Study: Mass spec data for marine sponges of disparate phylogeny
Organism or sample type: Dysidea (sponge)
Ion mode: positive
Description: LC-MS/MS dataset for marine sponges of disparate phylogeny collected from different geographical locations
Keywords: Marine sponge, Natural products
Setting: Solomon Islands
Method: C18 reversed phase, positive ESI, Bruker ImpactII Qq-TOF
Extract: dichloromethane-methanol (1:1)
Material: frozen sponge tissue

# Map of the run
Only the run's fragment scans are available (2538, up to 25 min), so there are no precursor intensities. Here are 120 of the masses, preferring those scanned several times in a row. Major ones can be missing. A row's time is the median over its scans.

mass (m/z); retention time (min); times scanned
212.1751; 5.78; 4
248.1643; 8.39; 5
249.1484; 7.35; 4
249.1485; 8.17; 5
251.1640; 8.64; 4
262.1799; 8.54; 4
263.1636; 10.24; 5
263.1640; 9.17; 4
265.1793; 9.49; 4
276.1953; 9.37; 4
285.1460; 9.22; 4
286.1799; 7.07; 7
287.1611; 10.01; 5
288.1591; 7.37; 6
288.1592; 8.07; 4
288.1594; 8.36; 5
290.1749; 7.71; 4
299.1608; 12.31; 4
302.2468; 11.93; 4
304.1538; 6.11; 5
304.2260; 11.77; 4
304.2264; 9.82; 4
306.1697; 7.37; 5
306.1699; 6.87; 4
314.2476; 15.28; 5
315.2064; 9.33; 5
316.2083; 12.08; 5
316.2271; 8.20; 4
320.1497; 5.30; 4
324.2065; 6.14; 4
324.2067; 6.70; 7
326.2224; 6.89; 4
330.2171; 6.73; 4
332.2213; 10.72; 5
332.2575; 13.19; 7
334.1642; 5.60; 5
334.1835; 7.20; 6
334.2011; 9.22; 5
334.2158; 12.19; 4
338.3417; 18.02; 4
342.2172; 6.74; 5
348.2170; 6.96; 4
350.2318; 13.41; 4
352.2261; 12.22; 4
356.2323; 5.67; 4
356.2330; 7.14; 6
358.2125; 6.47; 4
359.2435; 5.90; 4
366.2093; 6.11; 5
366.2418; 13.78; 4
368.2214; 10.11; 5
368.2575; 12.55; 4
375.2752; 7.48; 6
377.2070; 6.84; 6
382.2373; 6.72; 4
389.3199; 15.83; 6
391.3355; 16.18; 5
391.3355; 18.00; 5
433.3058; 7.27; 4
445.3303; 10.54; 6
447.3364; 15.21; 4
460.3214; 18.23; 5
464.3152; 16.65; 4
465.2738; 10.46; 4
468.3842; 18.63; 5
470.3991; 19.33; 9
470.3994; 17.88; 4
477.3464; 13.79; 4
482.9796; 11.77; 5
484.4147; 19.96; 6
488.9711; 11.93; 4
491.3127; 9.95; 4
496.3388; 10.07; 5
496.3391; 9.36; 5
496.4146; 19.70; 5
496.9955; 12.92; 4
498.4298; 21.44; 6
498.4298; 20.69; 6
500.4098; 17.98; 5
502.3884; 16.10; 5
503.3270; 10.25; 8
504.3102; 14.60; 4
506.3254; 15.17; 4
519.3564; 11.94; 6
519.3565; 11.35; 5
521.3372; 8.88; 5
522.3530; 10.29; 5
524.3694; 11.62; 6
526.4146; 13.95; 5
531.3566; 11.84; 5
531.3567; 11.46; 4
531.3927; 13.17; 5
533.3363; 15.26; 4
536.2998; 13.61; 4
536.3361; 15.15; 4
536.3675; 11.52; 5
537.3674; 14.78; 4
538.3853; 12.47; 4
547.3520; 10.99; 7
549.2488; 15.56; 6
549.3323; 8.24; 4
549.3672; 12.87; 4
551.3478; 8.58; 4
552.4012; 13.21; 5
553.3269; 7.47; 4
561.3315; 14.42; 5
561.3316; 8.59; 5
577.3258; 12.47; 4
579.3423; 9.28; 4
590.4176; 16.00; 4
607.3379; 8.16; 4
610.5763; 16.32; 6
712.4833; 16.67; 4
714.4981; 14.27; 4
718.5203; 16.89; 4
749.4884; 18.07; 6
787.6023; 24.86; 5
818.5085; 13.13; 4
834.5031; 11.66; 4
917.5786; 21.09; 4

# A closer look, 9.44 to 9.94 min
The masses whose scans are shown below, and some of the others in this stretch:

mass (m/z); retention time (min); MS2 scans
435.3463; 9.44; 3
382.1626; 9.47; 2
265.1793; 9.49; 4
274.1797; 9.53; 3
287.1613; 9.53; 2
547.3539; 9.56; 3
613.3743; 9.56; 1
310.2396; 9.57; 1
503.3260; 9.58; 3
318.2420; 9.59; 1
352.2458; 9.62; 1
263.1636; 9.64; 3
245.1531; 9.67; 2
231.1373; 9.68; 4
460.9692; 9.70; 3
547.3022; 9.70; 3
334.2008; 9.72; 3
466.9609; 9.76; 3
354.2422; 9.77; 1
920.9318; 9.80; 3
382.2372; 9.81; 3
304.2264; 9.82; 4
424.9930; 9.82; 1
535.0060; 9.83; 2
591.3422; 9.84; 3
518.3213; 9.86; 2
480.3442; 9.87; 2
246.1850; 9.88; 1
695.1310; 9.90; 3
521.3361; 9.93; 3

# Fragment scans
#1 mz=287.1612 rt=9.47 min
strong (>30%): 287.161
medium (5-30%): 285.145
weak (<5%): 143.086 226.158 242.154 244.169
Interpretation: Ion C16H24NaO3+, likely [M+Na]+ of C16H24O3; structure open.

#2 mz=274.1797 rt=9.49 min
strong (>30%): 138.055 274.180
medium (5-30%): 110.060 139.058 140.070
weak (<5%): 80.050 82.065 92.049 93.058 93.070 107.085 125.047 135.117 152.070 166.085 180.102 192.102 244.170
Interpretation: Best ion formula, uncertain: C17H24NO2+. Estimated probability 0.61.
Annotated peaks:
- 110.060 C6H8NO+
- 138.055 C7H8NO2+
- 140.070 C7H10NO2+
- 274.180 precursor

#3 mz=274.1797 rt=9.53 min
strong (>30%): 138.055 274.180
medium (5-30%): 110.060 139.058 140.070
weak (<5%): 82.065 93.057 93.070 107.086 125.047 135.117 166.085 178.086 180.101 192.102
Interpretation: Best ion formula, uncertain: C17H24NO2+. Estimated probability 0.61.
Annotated peaks:
- 110.060 C6H8NO+
- 138.055 C7H8NO2+
- 140.070 C7H10NO2+
- 274.180 precursor

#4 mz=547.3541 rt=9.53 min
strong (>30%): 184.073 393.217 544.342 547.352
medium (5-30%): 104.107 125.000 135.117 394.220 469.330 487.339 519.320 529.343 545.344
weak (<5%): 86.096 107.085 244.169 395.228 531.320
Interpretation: Losses from the precursor: H2O to 529.343. Small ions: 107.085 C8H11+, 104.107 C5H14NO+, 86.096 C5H12N+.

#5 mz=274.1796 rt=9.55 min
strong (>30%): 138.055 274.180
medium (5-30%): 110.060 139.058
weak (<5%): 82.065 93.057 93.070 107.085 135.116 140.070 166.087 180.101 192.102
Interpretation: Best ion formula, uncertain: C17H24NO2+. Estimated probability 0.61.
Annotated peaks:
- 110.060 C6H8NO+
- 138.055 C7H8NO2+
- 140.070 C7H10NO2+
- 274.180 precursor

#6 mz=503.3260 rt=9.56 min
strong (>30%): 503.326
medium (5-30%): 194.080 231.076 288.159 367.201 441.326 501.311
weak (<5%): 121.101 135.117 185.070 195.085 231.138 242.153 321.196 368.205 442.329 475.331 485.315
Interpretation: Formula candidates: C32H43N2O3+, score 0.86. The first would be C32H42N2O3 as [M+H]+. If C32H43N2O3+: fragments: 485.315 C32H41N2O2+, 475.331 C31H43N2O2+, 441.326 C31H41N2+, 367.201 C22H27N2O3+, 321.196 C21H25N2O+, 288.159 C17H22NO3+, 242.153 C16H20NO+, 231.138 C15H19O2+, 231.076 C12H11N2O3+, 194.080 C10H12NO3+, 185.070 C11H9N2O+. Losses from the precursor: H2O to 485.315, CO to 475.331.

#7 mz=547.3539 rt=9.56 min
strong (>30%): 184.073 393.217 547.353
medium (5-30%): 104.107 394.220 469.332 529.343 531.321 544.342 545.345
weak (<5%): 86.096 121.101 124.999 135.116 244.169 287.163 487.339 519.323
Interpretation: Losses from the precursor: H2O to 529.343. Small ions: 104.107 C5H14NO+, 86.096 C5H12N+.

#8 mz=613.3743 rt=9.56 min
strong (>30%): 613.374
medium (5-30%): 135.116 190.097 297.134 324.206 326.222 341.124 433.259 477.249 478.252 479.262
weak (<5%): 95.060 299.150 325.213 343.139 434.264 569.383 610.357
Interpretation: Small ions: 95.060 C5H7N2+.

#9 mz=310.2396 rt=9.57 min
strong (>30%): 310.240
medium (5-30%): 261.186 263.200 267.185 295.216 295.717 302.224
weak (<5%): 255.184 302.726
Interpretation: Likely calcium adduct ion: CaC15H34N4+. Estimated probability 0.51.

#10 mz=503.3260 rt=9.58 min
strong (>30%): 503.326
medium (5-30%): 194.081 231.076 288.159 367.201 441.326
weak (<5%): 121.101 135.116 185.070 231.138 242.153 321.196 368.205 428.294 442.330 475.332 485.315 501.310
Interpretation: Formula candidates: C32H43N2O3+, score 0.89. The first would be C32H42N2O3 as [M+H]+. If C32H43N2O3+: fragment formulas: 485.315 C32H41N2O2+, 475.332 C31H43N2O2+, 441.326 C31H41N2+, 428.294 C30H38NO+, 367.201 C22H27N2O3+, 321.196 C21H25N2O+, 288.159 C17H22NO3+, 242.153 C16H20NO+, 231.138 C15H19O2+, 231.076 C12H11N2O3+, 194.081 C10H12NO3+, 185.070 C11H9N2O+. Losses from the precursor: H2O to 485.315, CO to 475.332, C2H5NO2 to 428.294.

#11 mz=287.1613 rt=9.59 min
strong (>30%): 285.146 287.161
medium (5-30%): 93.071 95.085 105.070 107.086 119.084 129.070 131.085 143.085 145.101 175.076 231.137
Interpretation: Ion C16H24NaO3+, likely [M+Na]+ of C16H24O3; structure open.

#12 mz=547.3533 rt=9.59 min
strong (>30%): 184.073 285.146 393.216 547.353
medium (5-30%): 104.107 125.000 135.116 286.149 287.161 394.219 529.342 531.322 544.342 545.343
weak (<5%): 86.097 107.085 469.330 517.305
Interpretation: Losses from the precursor: H2O to 529.342. Small ions: 107.085 C8H11+, 104.107 C5H14NO+, 86.097 C5H12N+.

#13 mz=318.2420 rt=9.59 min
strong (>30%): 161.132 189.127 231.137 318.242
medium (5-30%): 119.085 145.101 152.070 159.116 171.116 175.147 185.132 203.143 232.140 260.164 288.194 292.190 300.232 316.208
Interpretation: Ion C20H32NO2+, likely [M+H]+ of C20H31NO2; structure open. Estimated probability 0.84.
Annotated peaks:
- 119.085 C9H11+
- 145.101 C11H13+
- 152.070 C8H10NO2+
- 159.116 C12H15+
- 161.132 C12H17+
- 171.116 C13H15+
- 175.147 C13H19+
- 185.132 C14H17+
- 189.127 C13H17O+
- 203.143 C14H19O+
- 231.137 C15H19O2+ (C5H13N lost)
- 260.164 C16H22NO2+ (C4H10 lost)
- 288.194 C18H26NO2+ (C2H6 lost)
- 300.232 C20H30NO+ (H2O lost)
- 318.242 precursor

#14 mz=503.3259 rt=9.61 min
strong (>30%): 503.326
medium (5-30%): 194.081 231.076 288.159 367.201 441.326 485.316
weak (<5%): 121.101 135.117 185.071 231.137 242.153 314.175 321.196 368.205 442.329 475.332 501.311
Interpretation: Formula candidates: C32H43N2O3+, score 0.89. The first would be C32H42N2O3 as [M+H]+. If C32H43N2O3+: assigned product ions: 485.316 C32H41N2O2+, 475.332 C31H43N2O2+, 441.326 C31H41N2+, 367.201 C22H27N2O3+, 321.196 C21H25N2O+, 314.175 C19H24NO3+, 288.159 C17H22NO3+, 242.153 C16H20NO+, 231.137 C15H19O2+, 231.076 C12H11N2O3+, 194.081 C10H12NO3+, 185.071 C11H9N2O+. Losses from the precursor: H2O to 485.316, CO to 475.332.

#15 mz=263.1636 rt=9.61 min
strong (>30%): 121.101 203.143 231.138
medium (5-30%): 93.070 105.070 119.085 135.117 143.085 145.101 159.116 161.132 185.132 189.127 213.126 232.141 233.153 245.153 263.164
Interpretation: Ion formula C16H23O3+; adduct and structure open. Estimated probability 1.00.
Annotated peaks:
- 93.070 C7H9+
- 105.070 C8H9+
- 119.085 C9H11+
- 143.085 C11H11+
- 145.101 C11H13+
- 159.116 C12H15+
- 161.132 C12H17+
- 185.132 C14H17+ (C2H6O3 lost)
- 189.127 C13H17O+ (C3H6O2 lost)
- 203.143 C14H19O+ (C2H4O2 lost)
- 213.126 C15H17O+
- 231.138 C15H19O2+ (CH4O lost)
- 233.153 C15H21O2+ (CH2O lost)
- 245.153 C16H21O2+ (H2O lost)
- 263.164 precursor

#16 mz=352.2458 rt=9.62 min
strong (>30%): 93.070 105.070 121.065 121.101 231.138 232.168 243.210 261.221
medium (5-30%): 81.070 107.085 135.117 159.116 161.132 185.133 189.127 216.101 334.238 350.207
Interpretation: Small ions: 159.116 C12H15+, 121.065 C8H9O+, 107.085 C8H11+, 105.070 C8H9+, 93.070 C7H9+, 81.070 C6H9+.

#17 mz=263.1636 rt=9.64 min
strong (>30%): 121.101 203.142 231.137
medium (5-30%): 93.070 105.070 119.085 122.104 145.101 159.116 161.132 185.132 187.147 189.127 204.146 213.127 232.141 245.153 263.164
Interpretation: Ion formula C16H23O3+; adduct and structure open. Estimated probability 1.00.
Annotated peaks:
- 93.070 C7H9+
- 105.070 C8H9+
- 119.085 C9H11+
- 145.101 C11H13+
- 159.116 C12H15+
- 161.132 C12H17+
- 185.132 C14H17+ (C2H6O3 lost)
- 187.147 C14H19+ (C2H4O3 lost)
- 189.127 C13H17O+ (C3H6O2 lost)
- 203.142 C14H19O+ (C2H4O2 lost)
- 213.127 C15H17O+
- 231.137 C15H19O2+ (CH4O lost)
- 245.153 C16H21O2+ (H2O lost)
- 263.164 precursor

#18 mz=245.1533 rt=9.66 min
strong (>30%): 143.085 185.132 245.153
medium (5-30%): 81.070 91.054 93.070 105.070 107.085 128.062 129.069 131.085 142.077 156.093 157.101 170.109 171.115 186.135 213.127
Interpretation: Ion formula C16H21O2+; adduct and structure open. Estimated probability 1.00.
Annotated peaks:
- 81.070 C6H9+
- 91.054 C7H7+
- 93.070 C7H9+
- 105.070 C8H9+
- 107.085 C8H11+
- 128.062 C10H8+•
- 129.069 C10H9+
- 131.085 C10H11+
- 142.077 C11H10+•
- 143.085 C11H11+
- 157.101 C12H13+ (C4H8O2 lost)
- 170.109 C13H14+•
- 185.132 C14H17+ (C2H4O2 lost)
- 213.127 C15H17O+ (CH4O lost)
- 245.153 precursor

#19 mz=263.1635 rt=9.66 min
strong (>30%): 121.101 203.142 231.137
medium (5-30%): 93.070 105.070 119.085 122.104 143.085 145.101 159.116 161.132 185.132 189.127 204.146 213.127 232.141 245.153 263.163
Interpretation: Ion formula C16H23O3+; adduct and structure open. Estimated probability 1.00.
Annotated peaks:
- 93.070 C7H9+
- 105.070 C8H9+
- 119.085 C9H11+
- 143.085 C11H11+
- 145.101 C11H13+
- 159.116 C12H15+
- 161.132 C12H17+
- 185.132 C14H17+ (C2H6O3 lost)
- 189.127 C13H17O+ (C3H6O2 lost)
- 203.142 C14H19O+ (C2H4O2 lost)
- 213.127 C15H17O+
- 231.137 C15H19O2+ (CH4O lost)
- 245.153 C16H21O2+ (H2O lost)
- 263.163 precursor

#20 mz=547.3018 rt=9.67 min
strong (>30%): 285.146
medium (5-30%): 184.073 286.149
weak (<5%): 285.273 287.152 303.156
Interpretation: Ion formula C32H44NaO6+; adduct and structure open. Estimated probability 0.96.
Annotated peaks:
- 285.146 C16H22NaO3+

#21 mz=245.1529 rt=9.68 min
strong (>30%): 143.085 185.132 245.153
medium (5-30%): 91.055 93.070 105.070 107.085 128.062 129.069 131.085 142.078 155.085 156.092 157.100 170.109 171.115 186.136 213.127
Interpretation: Ion formula C16H21O2+; adduct and structure open. Estimated probability 1.00.
Annotated peaks:
- 91.055 C7H7+
- 93.070 C7H9+
- 105.070 C8H9+
- 107.085 C8H11+
- 128.062 C10H8+•
- 129.069 C10H9+
- 131.085 C10H11+
- 143.085 C11H11+
- 155.085 C12H11+ (C4H10O2 lost)
- 157.100 C12H13+ (C4H8O2 lost)
- 170.109 C13H14+•
- 185.132 C14H17+ (C2H4O2 lost)
- 213.127 C15H17O+ (CH4O lost)
- 245.153 precursor

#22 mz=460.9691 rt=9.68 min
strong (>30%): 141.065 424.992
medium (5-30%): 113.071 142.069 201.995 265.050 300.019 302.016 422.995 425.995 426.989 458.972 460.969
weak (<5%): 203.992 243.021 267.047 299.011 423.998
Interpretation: Losses from the precursor: HCl to 424.992. Small ions: 141.065 C6H9N2O2+, 113.071 C5H9N2O+.

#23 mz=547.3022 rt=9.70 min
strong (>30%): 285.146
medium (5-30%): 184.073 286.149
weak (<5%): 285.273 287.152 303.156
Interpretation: Ion formula C32H44NaO6+; adduct and structure open. Estimated probability 0.96.
Annotated peaks:
- 285.146 C16H22NaO3+

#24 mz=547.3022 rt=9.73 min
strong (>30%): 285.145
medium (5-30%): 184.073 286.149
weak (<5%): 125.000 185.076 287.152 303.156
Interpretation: Ion formula C32H44NaO6+; adduct and structure open. Estimated probability 0.96.
Annotated peaks:
- 285.145 C16H22NaO3+

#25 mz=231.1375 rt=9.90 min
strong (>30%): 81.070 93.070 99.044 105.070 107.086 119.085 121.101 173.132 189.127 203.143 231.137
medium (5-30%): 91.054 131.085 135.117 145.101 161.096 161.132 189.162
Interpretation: Ion formula C15H19O2+; adduct and structure open. Estimated probability 1.00.
Annotated peaks:
- 81.070 C6H9+
- 91.054 C7H7+
- 93.070 C7H9+
- 99.044 C5H7O2+
- 105.070 C8H9+
- 107.086 C8H11+
- 119.085 C9H11+
- 131.085 C10H11+
- 145.101 C11H13+ (C4H6O2 lost)
- 161.096 C11H13O+ (C4H6O lost)
- 161.132 C12H17+ (C3H2O2 lost)
- 173.132 C13H17+ (C2H2O2 lost)
- 189.127 C13H17O+ (C2H2O lost)
- 203.143 C14H19O+ (CO lost)
- 231.137 precursor

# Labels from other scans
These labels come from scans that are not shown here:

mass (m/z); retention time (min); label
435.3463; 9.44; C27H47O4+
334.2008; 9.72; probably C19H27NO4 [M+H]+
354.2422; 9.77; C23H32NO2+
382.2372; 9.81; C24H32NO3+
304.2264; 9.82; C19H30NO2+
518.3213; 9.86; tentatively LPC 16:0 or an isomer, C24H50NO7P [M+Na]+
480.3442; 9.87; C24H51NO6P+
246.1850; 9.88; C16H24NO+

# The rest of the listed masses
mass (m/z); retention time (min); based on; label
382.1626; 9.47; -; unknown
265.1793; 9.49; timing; probably [M+H]+ of the molecule that gives 287.1613 (C16H24O3)
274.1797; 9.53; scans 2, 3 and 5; tentatively C17H24NO2+
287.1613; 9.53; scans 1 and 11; probably C16H24O3 [M+Na]+
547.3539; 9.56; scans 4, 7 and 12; unknown
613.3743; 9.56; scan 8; unknown
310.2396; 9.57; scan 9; probably a calcium adduct ion
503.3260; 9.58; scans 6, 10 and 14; unknown
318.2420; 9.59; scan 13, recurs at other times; probably C20H31NO2 [M+H]+ (perhaps background, or a peak's tail)
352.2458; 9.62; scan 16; unknown
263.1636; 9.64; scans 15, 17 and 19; C16H23O3+
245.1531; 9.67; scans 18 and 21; C16H21O2+
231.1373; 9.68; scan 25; C15H19O2+
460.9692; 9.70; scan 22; unknown
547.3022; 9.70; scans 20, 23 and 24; C32H44NaO6+
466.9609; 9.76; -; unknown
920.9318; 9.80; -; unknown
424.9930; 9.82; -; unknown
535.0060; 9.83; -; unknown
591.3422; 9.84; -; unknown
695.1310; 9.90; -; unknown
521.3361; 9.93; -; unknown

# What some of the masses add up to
- At 9.53 min, 2 masses probably come from one molecule, C16H24O3: 287.1613 [M+Na]+ and 265.1793 [M+H]+.